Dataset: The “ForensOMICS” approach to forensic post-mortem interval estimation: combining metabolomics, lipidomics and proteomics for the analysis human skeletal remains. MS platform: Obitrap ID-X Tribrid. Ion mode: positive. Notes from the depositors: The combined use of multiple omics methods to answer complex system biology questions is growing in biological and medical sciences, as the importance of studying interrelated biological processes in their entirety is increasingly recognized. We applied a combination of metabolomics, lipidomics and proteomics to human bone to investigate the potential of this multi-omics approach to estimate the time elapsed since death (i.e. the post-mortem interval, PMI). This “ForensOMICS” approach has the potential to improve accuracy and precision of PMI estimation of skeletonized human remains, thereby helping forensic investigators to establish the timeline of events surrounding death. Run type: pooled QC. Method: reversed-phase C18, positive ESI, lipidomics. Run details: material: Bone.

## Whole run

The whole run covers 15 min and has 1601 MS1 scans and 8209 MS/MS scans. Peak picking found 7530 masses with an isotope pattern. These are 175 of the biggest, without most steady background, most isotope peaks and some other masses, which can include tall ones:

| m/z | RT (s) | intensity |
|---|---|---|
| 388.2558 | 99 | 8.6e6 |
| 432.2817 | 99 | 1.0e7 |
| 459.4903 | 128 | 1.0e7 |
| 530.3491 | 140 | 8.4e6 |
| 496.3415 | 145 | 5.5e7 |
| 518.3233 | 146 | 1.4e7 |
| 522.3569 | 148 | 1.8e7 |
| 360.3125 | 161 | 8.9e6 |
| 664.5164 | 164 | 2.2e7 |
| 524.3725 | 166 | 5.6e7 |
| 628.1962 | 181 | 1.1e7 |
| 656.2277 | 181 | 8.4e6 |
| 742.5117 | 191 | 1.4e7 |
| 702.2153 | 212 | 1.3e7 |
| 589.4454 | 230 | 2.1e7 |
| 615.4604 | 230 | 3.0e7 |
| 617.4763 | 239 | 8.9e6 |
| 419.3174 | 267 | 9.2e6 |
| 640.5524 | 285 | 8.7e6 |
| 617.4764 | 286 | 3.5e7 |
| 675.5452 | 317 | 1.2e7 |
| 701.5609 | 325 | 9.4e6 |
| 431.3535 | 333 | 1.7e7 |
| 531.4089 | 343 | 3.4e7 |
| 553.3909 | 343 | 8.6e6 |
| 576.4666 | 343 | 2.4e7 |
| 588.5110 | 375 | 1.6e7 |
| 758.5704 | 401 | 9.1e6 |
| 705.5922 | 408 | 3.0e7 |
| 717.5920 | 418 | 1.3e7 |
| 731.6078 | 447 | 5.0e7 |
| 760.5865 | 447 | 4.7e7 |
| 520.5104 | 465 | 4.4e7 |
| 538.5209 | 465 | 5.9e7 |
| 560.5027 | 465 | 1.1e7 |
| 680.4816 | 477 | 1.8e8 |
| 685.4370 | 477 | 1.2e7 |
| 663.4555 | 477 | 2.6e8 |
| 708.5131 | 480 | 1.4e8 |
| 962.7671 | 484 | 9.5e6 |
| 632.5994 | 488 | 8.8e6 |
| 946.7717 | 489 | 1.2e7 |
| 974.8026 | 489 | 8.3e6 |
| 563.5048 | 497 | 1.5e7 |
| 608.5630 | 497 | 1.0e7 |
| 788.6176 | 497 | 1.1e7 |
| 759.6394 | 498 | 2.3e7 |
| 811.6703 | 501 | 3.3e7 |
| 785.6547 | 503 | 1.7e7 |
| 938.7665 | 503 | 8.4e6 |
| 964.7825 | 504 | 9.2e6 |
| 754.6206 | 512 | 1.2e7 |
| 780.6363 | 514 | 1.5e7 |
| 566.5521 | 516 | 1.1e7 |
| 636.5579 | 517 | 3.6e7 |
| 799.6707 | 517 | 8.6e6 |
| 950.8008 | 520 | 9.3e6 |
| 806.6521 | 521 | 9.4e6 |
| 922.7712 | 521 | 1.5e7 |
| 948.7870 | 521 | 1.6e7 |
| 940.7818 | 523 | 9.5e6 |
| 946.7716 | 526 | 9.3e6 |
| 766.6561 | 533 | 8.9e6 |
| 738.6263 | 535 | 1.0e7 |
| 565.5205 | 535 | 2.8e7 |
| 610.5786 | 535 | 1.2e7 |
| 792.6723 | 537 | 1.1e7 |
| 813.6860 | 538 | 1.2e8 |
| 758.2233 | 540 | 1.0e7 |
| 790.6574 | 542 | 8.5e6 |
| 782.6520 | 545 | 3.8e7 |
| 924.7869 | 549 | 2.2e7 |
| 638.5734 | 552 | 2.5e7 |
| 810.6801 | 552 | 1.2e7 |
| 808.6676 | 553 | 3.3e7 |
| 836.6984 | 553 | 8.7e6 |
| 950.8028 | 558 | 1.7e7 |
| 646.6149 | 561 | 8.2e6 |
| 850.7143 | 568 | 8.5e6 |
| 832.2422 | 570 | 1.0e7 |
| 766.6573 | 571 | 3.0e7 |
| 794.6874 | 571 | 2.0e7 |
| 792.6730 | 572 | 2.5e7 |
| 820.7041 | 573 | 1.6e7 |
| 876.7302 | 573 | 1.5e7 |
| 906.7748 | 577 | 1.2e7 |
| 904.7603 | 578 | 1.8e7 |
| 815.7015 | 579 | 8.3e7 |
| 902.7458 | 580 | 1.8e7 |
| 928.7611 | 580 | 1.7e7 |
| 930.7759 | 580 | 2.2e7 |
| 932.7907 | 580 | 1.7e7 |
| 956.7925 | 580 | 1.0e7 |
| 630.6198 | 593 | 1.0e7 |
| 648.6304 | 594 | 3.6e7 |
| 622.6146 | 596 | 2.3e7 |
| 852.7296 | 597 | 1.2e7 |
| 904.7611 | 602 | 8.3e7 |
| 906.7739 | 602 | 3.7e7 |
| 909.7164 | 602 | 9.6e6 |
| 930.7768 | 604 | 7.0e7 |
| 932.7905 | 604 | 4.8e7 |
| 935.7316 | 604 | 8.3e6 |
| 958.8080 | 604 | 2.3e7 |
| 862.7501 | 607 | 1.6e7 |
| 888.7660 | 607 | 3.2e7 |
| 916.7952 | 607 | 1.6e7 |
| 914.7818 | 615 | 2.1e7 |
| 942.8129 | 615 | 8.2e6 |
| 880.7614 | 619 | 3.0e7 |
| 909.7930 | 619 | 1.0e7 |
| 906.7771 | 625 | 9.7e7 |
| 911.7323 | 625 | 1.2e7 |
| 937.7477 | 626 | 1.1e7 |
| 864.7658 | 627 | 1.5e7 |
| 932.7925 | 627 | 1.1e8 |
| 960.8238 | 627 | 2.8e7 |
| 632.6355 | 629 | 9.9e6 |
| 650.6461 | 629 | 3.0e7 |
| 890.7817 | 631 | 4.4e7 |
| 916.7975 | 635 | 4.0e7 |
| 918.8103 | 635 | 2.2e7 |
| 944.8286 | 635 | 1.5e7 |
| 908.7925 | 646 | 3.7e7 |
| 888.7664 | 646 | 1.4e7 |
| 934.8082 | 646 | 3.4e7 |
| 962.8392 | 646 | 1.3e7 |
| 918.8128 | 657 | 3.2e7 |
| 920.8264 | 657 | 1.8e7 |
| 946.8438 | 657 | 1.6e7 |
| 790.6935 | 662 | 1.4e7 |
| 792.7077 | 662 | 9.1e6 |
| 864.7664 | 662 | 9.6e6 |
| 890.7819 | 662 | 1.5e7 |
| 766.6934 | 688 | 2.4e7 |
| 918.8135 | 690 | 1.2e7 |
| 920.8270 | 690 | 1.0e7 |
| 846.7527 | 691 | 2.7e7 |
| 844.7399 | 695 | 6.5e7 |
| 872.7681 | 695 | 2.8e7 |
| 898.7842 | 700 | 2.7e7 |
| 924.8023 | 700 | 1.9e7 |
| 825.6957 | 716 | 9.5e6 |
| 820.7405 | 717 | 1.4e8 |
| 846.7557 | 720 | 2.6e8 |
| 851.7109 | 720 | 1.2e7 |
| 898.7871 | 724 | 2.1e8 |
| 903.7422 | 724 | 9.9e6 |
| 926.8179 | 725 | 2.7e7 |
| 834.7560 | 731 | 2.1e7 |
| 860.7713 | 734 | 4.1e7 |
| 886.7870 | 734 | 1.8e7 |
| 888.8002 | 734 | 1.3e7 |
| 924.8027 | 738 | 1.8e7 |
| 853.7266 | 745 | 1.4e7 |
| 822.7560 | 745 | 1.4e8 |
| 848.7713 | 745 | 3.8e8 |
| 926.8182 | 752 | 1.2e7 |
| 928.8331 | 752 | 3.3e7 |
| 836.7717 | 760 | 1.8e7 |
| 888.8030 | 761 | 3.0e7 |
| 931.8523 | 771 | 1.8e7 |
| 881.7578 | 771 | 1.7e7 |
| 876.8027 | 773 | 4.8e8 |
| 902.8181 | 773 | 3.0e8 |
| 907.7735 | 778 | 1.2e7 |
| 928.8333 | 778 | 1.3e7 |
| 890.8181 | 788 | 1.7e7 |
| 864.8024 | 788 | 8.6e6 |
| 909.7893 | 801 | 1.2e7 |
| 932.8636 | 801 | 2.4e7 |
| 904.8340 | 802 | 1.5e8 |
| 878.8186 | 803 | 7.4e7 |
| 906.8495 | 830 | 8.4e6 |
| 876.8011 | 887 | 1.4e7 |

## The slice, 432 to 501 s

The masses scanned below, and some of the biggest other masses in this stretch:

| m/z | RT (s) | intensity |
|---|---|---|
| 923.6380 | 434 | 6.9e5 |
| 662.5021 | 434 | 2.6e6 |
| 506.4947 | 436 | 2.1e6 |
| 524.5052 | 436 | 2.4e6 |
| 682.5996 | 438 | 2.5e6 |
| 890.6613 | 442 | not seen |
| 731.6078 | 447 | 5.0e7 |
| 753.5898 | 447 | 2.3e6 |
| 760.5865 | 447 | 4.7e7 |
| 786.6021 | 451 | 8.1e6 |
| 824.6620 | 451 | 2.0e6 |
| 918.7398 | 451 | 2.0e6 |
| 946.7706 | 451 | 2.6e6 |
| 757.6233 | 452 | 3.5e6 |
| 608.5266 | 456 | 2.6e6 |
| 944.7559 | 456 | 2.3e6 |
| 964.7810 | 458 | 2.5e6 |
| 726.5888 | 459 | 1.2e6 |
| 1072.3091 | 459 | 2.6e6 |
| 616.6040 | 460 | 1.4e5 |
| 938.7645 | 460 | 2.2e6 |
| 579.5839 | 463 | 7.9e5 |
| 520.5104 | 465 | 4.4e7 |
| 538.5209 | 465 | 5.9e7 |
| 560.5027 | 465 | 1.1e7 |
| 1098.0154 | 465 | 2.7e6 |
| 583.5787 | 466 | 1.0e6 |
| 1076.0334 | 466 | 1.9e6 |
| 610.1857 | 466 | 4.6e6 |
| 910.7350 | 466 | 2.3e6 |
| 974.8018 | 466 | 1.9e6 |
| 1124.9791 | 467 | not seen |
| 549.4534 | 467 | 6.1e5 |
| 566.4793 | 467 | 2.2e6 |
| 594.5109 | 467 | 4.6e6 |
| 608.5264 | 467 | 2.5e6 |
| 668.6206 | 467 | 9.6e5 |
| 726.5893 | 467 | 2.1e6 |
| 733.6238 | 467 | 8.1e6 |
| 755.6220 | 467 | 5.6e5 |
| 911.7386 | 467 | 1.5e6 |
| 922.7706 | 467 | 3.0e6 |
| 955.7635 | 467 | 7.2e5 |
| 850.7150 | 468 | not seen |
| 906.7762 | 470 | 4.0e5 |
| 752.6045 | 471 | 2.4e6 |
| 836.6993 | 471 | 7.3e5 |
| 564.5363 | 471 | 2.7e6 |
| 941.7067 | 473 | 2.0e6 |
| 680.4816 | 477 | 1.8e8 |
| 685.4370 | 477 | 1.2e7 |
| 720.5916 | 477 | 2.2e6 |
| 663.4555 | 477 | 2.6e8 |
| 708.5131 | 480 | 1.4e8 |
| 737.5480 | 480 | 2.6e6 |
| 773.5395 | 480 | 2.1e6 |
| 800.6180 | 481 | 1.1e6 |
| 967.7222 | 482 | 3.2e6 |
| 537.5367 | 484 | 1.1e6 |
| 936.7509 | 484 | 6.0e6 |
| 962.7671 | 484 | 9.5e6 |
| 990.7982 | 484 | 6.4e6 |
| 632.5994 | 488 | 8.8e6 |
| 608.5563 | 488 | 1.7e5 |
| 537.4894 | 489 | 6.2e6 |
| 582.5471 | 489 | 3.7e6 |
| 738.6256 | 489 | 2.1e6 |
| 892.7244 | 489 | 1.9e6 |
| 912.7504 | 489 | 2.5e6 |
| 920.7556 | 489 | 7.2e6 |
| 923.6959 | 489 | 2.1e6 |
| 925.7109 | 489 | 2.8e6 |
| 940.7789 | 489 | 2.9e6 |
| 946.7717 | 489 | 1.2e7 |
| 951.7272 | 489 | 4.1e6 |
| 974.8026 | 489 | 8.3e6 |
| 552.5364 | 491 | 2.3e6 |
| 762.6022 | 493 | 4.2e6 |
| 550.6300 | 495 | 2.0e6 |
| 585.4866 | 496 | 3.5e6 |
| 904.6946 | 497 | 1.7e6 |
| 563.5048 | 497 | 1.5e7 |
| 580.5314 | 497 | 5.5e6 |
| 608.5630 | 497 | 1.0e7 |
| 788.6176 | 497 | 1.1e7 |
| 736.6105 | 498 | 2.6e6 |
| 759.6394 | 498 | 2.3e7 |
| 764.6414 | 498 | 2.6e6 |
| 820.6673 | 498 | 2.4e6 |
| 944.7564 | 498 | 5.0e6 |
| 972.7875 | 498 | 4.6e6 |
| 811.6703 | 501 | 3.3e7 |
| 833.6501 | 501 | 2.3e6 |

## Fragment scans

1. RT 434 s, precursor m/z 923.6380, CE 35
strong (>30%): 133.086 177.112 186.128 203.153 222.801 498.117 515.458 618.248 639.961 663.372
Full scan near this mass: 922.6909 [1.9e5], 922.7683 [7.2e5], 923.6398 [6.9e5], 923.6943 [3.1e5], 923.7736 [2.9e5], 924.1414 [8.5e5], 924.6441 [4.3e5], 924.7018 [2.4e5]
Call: No formula scored well. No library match. The spectrum may be mixed.

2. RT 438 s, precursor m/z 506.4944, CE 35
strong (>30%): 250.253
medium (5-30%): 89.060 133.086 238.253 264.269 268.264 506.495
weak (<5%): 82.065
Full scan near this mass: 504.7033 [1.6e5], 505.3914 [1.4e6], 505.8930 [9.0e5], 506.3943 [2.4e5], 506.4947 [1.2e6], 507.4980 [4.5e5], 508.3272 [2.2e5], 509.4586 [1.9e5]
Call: Ion formula C33H64NO2+; adduct and structure open.
Annotated peaks:
82.065: C5H8N+
238.253: C16H32N+
250.253: C17H32N+
264.269: C18H34N+
268.264: C17H34NO+
506.495: precursor

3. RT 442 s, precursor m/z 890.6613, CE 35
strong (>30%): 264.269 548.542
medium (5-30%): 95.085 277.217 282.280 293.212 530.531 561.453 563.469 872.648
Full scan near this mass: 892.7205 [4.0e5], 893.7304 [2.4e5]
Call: Likely formula C48H91NO13 ([M+H]+, ion C48H92NO13+). Likely class: Sphingolipids.
Annotated peaks:
95.085: C7H11+
264.269: C18H34N+
277.217: C18H29O2+
282.280: C18H36NO+
293.212: C18H29O3+
530.531: C36H68NO+
548.542: C36H70NO2+
563.469: C35H63O5+
872.648: C48H90NO12+ (H2O lost)

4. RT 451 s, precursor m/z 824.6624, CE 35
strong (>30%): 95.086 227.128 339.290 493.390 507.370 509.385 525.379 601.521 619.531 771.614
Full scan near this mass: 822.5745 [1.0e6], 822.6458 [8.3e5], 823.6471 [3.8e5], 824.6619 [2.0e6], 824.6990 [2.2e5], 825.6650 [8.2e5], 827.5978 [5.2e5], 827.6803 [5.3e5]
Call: Best ion formula, uncertain: C48H90NO9+.
Annotated peaks:
95.086: C7H11+
227.128: C12H19O4+
339.290: C21H39O3+
493.390: C30H53O5+
507.370: C30H51O6+
509.385: C30H53O6+
525.379: C30H53O7+
601.521: C39H69O4+
619.531: C39H71O5+
771.614: C48H83O7+ (2 H2O + NH3 lost)

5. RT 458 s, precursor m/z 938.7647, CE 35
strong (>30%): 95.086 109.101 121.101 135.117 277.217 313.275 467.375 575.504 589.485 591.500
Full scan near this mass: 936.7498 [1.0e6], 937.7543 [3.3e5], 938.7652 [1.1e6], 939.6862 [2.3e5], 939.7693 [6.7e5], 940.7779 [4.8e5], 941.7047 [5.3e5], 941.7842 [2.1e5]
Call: Fragments with one fitting formula: 135.117 C10H15+, 121.101 C9H13+, 109.101 C8H13+, 95.086 C7H11+. No formula scored well. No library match.

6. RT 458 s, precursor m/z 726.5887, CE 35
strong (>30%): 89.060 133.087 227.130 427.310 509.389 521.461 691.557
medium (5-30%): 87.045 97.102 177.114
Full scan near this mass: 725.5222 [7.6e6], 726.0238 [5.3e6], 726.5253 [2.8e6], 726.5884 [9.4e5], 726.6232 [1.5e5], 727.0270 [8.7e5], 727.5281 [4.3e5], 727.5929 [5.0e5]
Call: Best ion formula, uncertain: C42H80NO8+. The spectrum may be mixed.

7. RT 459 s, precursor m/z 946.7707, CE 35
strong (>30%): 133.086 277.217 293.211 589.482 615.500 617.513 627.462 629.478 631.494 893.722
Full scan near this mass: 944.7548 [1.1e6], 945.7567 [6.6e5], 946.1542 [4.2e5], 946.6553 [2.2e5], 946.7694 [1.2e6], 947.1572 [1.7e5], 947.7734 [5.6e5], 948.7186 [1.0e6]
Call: Best ion formula, uncertain: C57H104NO9+. A better scan would help confirm this.
Annotated peaks:
277.217: C18H29O2+
293.211: C18H29O3+
589.482: C37H65O5+
615.500: C39H67O5+
617.513: C39H69O5+
629.478: C39H65O6+
631.494: C39H67O6+
893.722: C57H97O7+ (2 H2O + NH3 lost)

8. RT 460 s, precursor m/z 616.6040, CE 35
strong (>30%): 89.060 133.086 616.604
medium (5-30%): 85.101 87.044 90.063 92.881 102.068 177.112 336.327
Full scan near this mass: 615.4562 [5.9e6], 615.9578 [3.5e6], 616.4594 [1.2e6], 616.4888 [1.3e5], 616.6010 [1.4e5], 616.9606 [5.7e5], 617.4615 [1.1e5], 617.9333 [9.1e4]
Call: Ion formula C41H78NO2+; adduct and structure open. A better scan would help confirm this. The spectrum may be mixed.
Annotated peaks:
85.101: C6H13+
87.044: C4H7O2+
336.327: C22H42NO+
616.604: precursor

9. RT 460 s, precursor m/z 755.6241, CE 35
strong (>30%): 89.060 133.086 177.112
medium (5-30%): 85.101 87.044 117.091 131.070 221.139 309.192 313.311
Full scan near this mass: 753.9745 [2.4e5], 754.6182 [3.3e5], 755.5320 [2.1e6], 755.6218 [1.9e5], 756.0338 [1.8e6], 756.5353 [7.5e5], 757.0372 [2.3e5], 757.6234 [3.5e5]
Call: Best ion formula, uncertain: C44H84NO8+. What was isolated is the M+1 isotope of that ion. The spectrum may be mixed.

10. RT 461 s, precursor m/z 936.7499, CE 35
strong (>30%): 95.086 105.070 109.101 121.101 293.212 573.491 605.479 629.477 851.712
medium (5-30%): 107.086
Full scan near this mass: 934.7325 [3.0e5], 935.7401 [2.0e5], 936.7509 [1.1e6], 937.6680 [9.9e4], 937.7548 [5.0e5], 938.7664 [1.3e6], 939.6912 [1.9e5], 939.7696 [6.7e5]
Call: Fragments with one fitting formula: 121.101 C9H13+, 109.101 C8H13+, 107.086 C8H11+, 105.070 C8H9+, 95.086 C7H11+. No formula scored well. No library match.

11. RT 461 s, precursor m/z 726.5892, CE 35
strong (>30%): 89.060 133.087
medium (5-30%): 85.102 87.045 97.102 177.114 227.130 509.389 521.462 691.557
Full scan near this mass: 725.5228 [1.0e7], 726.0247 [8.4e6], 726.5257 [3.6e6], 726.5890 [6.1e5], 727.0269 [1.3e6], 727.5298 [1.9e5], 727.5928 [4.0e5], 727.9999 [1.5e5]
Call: Fragments with one fitting formula: 89.060 C4H9O2+, 87.045 C4H7O2+, 85.102 C6H13+. Often a marker: 89.060 (polyethylene glycol unit); isomers are possible. No formula scored well. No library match. The spectrum may be mixed.

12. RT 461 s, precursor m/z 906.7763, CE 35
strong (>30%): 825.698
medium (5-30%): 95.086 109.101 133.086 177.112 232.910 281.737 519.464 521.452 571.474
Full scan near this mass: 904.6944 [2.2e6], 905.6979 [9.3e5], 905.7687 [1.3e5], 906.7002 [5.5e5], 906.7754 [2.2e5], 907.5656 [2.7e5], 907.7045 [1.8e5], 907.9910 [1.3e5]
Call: Best ion formula, uncertain: C55H104NO8+. The spectrum may be mixed.
Annotated peaks:
95.086: C7H11+
109.101: C8H13+
519.464: C30H63O6+
825.698: C53H93O6+

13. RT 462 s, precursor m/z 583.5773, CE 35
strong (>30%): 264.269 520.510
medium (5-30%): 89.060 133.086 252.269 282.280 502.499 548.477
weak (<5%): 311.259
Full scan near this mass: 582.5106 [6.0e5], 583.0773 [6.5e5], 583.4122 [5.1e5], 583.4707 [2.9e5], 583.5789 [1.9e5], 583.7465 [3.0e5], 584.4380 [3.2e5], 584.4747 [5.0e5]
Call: A weak lead: Cer 36:1;O2, C36H71NO3, [M+NH4]+. The spectrum may be mixed.
Annotated peaks:
252.269: C17H34N+
264.269: C18H34N+
282.280: C18H36NO+
311.259: C19H35O3+
502.499: C34H64NO+
520.510: C34H66NO2+

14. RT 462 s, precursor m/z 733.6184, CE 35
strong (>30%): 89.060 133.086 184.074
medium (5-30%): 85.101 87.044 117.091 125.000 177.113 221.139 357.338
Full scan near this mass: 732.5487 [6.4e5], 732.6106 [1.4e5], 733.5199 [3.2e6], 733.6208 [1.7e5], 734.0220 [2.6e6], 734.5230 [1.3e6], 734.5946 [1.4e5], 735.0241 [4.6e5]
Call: Fragments with one fitting formula: 117.091 C6H13O2+, 89.060 C4H9O2+, 87.044 C4H7O2+, 85.101 C6H13+. Often a marker: 89.060 (polyethylene glycol unit); isomers are possible. No formula scored well. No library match. The spectrum may be mixed.

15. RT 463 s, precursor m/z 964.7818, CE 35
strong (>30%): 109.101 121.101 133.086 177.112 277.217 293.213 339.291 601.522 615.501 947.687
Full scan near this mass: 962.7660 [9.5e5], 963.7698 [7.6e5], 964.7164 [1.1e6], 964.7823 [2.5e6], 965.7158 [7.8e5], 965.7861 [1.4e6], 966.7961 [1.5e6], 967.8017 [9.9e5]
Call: Fragments with one fitting formula: 121.101 C9H13+, 109.101 C8H13+. No formula scored well. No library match.

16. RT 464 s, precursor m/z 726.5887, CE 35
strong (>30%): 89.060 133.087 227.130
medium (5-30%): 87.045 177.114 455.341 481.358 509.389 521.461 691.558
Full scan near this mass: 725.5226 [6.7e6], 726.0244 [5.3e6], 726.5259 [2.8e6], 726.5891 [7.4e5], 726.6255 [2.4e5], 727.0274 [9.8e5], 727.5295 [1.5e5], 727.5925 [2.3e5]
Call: Best ion formula, uncertain: C42H80NO8+. The spectrum may be mixed.
Annotated peaks:
87.045: C4H7O2+
227.130: C15H17NO+•

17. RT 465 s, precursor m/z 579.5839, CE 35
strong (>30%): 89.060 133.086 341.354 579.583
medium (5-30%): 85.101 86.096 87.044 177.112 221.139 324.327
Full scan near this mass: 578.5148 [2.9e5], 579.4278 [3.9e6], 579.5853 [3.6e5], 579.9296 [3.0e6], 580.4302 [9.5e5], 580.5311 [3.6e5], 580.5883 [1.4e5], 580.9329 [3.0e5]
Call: Likely formula C37H74N2O2 ([M+H]+, ion C37H75N2O2+). The spectrum may be mixed.
Candidates for C37H74N2O2 [M+H]+, with the chance of each:
CCCCCCCCCCCCCCCC(=O)NCCCCCNC(=O)CCCCCCCCCCCCCCC (in silico): 18%
not listed: 82%
Annotated peaks:
85.101: C6H13+
86.096: C5H12N+
87.044: C4H7O2+
324.327: C21H42NO+
341.354: C21H45N2O+
579.583: precursor

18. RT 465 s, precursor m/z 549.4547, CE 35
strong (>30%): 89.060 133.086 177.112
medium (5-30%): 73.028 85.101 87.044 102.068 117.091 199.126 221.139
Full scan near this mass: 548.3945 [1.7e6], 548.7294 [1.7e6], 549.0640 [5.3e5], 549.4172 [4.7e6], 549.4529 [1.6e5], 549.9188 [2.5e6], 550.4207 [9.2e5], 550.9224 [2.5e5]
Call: Fragments with one fitting formula: 117.091 C6H13O2+, 89.060 C4H9O2+, 87.044 C4H7O2+, 85.101 C6H13+, 73.028 C3H5O2+. Often a marker: 89.060 (polyethylene glycol unit); isomers are possible. No formula scored well. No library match. The spectrum may be mixed.

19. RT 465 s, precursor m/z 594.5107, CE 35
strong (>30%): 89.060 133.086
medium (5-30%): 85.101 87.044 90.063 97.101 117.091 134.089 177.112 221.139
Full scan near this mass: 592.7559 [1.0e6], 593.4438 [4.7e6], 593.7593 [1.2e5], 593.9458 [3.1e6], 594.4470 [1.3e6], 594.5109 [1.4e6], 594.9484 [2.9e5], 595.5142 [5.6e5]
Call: Fragments with one fitting formula: 117.091 C6H13O2+, 97.101 C7H13+, 89.060 C4H9O2+, 87.044 C4H7O2+, 85.101 C6H13+. Often a marker: 89.060 (polyethylene glycol unit); isomers are possible. No formula scored well. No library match. The spectrum may be mixed.

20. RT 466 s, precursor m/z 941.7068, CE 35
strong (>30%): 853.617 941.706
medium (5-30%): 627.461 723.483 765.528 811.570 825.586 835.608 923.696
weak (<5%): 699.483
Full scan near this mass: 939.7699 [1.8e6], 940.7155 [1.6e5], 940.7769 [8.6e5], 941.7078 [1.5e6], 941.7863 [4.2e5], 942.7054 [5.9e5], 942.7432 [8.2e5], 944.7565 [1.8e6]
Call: Best ion formula, uncertain: C55H98NaO10+. The call may need more than this one scan.
Annotated peaks:
699.483: C40H68NaO8+
811.570: C47H80NaO9+
825.586: C48H82NaO9+
853.617: C50H86NaO9+ (C5H12O lost)
923.696: C55H96NaO9+ (H2O lost)
941.706: precursor

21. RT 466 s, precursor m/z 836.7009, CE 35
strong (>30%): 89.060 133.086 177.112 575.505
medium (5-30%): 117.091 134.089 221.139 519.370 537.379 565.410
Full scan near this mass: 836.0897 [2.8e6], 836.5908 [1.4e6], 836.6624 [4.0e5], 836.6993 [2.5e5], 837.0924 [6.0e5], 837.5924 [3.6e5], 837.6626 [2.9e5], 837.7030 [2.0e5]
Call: Best ion formula, uncertain: C50H94NO8+. The spectrum may be mixed.
Annotated peaks:
117.091: C6H13O2+
537.379: C31H53O7+
565.410: C33H57O7+
575.505: C37H67O4+

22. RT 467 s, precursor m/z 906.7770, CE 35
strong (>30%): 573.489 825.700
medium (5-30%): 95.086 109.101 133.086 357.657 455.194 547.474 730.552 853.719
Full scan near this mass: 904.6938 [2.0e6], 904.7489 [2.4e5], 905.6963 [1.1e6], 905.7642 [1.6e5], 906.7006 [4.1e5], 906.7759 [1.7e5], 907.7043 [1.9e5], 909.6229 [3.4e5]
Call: Best ion formula, uncertain: C55H104NO8+. The spectrum may be mixed.
Annotated peaks:
95.086: C7H11+
109.101: C8H13+
547.474: C35H63O4+
573.489: C37H65O4+
825.700: C53H93O6+

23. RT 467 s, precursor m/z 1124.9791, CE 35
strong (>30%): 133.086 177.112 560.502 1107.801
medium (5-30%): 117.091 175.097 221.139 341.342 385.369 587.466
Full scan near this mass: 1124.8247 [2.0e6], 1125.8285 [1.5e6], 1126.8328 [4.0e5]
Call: Fragments with one fitting formula: 117.091 C6H13O2+. No formula scored well. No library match.

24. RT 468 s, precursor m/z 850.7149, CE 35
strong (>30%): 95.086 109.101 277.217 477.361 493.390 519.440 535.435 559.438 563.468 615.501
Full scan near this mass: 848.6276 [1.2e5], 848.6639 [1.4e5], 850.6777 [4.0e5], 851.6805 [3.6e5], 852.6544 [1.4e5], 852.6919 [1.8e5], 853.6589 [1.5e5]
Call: Fragments with one fitting formula: 109.101 C8H13+, 95.086 C7H11+. No formula scored well. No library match.

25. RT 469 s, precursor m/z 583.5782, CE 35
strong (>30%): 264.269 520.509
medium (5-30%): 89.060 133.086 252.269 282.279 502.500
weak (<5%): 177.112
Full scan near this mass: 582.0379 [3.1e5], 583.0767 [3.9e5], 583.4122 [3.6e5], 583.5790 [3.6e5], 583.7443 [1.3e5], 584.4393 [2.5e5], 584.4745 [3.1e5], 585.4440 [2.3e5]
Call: A weak lead: Cer 36:1;O2, C36H71NO3, [M+NH4]+. The spectrum may be mixed.
Annotated peaks:
252.269: C17H34N+
264.269: C18H34N+
282.279: C18H36NO+
502.500: C34H64NO+
520.509: C34H66NO2+

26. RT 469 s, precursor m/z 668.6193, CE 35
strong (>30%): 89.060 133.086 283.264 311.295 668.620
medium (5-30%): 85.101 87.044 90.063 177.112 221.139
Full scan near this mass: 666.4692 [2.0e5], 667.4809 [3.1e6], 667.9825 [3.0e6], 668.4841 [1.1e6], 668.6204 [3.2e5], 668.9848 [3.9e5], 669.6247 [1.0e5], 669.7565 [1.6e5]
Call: Best ion formula, uncertain: C41H82NO5+. The spectrum may be mixed.
Annotated peaks:
85.101: C6H13+
87.044: C4H7O2+
283.264: C18H35O2+
311.295: C20H39O2+
668.620: precursor

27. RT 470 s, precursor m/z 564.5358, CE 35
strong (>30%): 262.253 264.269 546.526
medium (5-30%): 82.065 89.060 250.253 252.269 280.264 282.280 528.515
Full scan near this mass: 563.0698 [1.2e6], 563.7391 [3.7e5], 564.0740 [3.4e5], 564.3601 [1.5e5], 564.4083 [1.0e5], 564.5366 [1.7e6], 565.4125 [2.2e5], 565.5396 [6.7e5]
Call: [M+H]+ of Cer 36:2;O2, C36H69NO3 (rule-based lipid annotation).
Annotated peaks:
82.065: C5H8N+
250.253: C17H32N+
252.269: C17H34N+
262.253: C18H32N+
264.269: C18H34N+
280.264: C18H34NO+
282.280: C18H36NO+
528.515: C36H66NO+ (2 H2O lost)
546.526: C36H68NO2+ (H2O lost)

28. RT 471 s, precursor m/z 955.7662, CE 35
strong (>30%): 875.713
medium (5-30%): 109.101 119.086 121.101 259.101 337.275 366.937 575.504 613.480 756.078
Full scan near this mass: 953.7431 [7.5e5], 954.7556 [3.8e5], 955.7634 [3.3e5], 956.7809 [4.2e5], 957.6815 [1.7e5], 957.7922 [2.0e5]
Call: Fragments with one fitting formula: 121.101 C9H13+, 119.086 C9H11+, 109.101 C8H13+. No formula scored well. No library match.

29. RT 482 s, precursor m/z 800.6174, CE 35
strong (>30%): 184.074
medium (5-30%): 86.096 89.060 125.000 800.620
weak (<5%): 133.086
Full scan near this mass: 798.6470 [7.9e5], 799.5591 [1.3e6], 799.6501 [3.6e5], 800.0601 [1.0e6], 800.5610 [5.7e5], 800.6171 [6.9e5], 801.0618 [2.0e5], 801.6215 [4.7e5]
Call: Likely formula C45H86NO8P ([M+H]+, ion C45H87NO8P+). Likely class: Glycerophospholipids.
Annotated peaks:
86.096: C5H12N+
125.000: C2H6O4P+
184.074: C5H15NO4P+
800.620: precursor

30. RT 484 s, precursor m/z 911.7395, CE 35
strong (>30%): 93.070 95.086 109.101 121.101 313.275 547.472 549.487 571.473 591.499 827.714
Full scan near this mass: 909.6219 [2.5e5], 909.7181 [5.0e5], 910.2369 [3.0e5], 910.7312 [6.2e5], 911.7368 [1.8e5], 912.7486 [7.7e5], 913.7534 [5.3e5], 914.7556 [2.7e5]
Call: Fragments with one fitting formula: 121.101 C9H13+, 109.101 C8H13+, 95.086 C7H11+, 93.070 C7H9+. No formula scored well. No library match.

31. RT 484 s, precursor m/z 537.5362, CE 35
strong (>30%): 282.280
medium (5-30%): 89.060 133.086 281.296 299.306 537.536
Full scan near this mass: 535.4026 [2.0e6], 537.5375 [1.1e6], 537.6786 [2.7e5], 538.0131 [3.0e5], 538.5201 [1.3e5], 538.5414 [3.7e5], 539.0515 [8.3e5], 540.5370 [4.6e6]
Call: Ion formula C34H69N2O2+; adduct and structure open. Likely class: Fatty Acyls.
Annotated peaks:
281.296: C18H37N2+
282.280: C18H36NO+
299.306: C18H39N2O+
537.536: precursor

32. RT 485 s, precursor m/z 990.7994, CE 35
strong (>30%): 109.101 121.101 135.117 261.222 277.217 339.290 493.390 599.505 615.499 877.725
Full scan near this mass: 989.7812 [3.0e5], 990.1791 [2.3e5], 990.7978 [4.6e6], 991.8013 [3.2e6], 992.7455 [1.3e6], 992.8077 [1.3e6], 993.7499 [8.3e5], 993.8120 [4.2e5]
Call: Fragments with one fitting formula: 135.117 C10H15+, 121.101 C9H13+, 109.101 C8H13+. No formula scored well. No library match.

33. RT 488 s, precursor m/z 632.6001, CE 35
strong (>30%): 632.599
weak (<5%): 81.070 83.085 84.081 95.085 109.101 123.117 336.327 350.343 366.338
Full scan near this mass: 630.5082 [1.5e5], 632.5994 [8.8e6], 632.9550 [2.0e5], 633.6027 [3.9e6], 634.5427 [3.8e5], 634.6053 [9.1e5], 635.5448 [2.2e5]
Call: Ion formula C41H78NO3+; adduct and structure open.
Annotated peaks:
81.070: C6H9+
83.085: C6H11+
84.081: C5H10N+
95.085: C7H11+
109.101: C8H13+
123.117: C9H15+
336.327: C22H42NO+
350.343: C23H44NO+
366.338: C23H44NO2+
632.599: precursor

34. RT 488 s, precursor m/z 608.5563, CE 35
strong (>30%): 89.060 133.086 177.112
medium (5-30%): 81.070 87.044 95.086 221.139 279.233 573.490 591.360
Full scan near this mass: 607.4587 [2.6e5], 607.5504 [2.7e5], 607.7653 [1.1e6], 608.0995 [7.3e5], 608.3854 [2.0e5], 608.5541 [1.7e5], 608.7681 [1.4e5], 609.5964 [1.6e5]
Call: Fragments with one fitting formula: 95.086 C7H11+, 89.060 C4H9O2+, 87.044 C4H7O2+, 81.070 C6H9+. Often a marker: 89.060 (polyethylene glycol unit); isomers are possible. No formula scored well. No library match. The spectrum may be mixed.

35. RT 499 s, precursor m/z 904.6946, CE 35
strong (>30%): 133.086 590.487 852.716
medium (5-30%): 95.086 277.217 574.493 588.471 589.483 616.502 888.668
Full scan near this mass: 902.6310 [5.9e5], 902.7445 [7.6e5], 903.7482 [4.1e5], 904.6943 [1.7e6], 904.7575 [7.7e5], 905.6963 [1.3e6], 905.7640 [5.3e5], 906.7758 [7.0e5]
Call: Fragments with one fitting formula: 95.086 C7H11+. No formula scored well. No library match.

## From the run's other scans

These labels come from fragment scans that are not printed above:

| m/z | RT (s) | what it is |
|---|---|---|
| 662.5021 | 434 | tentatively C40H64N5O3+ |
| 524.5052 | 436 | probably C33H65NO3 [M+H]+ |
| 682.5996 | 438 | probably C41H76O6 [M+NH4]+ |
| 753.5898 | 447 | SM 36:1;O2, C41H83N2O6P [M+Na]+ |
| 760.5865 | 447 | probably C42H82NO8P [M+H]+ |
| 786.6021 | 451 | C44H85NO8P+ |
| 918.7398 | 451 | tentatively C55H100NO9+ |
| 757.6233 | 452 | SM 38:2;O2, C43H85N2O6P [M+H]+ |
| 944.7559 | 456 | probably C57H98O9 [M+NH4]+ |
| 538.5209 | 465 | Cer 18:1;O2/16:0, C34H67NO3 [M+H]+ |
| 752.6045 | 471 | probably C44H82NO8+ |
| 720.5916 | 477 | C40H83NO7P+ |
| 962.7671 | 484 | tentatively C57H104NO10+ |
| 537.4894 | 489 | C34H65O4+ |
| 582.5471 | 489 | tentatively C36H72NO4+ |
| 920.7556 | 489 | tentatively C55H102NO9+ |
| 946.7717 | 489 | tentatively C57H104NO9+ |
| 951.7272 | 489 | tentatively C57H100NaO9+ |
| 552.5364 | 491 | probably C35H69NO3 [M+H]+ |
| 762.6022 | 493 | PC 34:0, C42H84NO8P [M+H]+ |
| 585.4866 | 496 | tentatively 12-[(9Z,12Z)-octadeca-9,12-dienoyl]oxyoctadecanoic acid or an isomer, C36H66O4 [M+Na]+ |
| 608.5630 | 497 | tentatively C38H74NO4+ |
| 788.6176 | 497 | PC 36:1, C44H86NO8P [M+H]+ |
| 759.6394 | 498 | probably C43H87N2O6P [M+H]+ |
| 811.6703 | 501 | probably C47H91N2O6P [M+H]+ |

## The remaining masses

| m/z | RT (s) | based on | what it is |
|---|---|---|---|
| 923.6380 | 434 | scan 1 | not assigned |
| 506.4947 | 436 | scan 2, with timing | probably [M+H-H2O]+ of the molecule that gives 524.5052 (C33H65NO3) |
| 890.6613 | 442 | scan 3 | probably C48H91NO13 [M+H]+ (not in the survey scan, so doubtful) |
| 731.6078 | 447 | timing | probably [M+H]+ of the molecule that gives 753.5898 (SM 36:1;O2) |
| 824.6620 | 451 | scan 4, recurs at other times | tentatively C48H90NO9+ (perhaps background, or a peak's tail) |
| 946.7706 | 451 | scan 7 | tentatively C57H104NO9+ |
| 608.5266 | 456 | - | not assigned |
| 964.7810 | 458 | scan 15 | not assigned |
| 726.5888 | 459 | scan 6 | tentatively C42H80NO8+ (the spectrum may be mixed) |
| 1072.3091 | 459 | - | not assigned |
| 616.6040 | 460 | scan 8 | probably C41H78NO2+ (the spectrum may be mixed) |
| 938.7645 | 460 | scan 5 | not assigned |
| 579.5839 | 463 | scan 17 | probably C37H74N2O2 [M+H]+ (the spectrum may be mixed) |
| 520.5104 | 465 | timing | probably [M+H-H2O]+ of the molecule that gives 538.5209 (Cer 18:1;O2/16:0) |
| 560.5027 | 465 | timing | probably [M+Na]+ of the molecule that gives 538.5209 (Cer 18:1;O2/16:0) |
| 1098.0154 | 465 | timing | probably [2M+Na]+ of the molecule that gives 538.5209 (Cer 18:1;O2/16:0) |
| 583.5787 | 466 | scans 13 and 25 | tentatively Cer 36:1;O2, C36H71NO3 [M+NH4]+ (the spectrum may be mixed) |
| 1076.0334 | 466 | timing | probably [2M+H]+ of the molecule that gives 538.5209 (Cer 18:1;O2/16:0) |
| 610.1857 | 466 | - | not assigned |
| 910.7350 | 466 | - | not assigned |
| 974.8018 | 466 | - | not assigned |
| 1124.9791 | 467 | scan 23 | not assigned |
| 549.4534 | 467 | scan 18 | not assigned |
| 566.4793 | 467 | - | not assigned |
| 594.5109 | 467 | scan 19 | not assigned |
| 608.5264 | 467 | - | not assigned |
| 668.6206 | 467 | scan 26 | tentatively C41H82NO5+ (the spectrum may be mixed) |
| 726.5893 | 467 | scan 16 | tentatively C42H80NO8+ (the spectrum may be mixed) |
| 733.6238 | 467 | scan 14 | not assigned |
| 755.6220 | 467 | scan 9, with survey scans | probably an isotope peak of 754.6193 |
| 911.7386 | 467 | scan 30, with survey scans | probably an isotope peak of 910.7350 |
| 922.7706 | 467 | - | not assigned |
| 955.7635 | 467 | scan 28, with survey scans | probably an isotope peak of 954.7573 |
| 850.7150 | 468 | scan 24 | not assigned |
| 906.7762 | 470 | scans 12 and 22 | tentatively C55H104NO8+ (the spectrum may be mixed) |
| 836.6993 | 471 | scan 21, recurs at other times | tentatively C50H94NO8+ (the spectrum may be mixed) (perhaps background, or a peak's tail) |
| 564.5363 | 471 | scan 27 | Cer 36:2;O2, C36H69NO3 [M+H]+ |
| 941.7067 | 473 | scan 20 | tentatively C55H98NaO10+ |
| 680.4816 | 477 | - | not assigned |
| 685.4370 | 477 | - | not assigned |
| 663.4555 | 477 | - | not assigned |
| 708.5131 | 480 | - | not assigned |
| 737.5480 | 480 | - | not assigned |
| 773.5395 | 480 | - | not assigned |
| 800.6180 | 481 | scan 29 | probably C45H86NO8P [M+H]+ |
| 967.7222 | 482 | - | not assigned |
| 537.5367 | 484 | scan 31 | C34H69N2O2+ |
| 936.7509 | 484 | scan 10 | not assigned |
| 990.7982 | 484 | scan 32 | not assigned |
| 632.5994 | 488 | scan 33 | C41H78NO3+ |
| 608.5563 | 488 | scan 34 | not assigned |
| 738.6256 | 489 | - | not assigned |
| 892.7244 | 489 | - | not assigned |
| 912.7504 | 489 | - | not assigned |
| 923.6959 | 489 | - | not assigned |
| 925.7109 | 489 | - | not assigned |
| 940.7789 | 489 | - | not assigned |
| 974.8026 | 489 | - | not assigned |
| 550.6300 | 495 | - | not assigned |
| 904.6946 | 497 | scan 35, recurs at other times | not assigned (perhaps background, or a peak's tail) |
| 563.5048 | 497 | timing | probably [M+H]+ of the molecule that gives 585.4866 (C36H66O4) |
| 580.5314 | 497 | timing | probably [M+NH4]+ of the molecule that gives 585.4866 (C36H66O4) |
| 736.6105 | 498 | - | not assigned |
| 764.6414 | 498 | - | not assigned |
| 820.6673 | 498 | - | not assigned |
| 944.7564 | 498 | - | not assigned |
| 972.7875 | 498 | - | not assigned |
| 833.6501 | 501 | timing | probably [M+Na]+ of the molecule that gives 811.6703 (C47H91N2O6P) |

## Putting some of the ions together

- At 436 s, 2 masses probably come from one molecule, C33H65NO3: 524.5052 [M+H]+ and 506.4947 [M+H-H2O]+.
- At 447 s, 2 masses probably come from one molecule, SM 36:1;O2 (C41H83N2O6P): 753.5898 [M+Na]+ and 731.6078 [M+H]+.
- At 465 s, 5 masses probably come from one molecule, Cer 18:1;O2/16:0 (C34H67NO3): 538.5209 [M+H]+, 560.5027 [M+Na]+, 520.5104 [M+H-H2O]+, 1076.0334 [2M+H]+ and 1098.0154 [2M+Na]+.
- At 496 s, 3 masses probably come from one molecule, tentatively 12-[(9Z,12Z)-octadeca-9,12-dienoyl]oxyoctadecanoic acid or an isomer (C36H66O4): 585.4866 [M+Na]+, 563.5048 [M+H]+ and 580.5314 [M+NH4]+.
- At 501 s, 2 masses probably come from one molecule, C47H91N2O6P: 811.6703 [M+H]+ and 833.6501 [M+Na]+.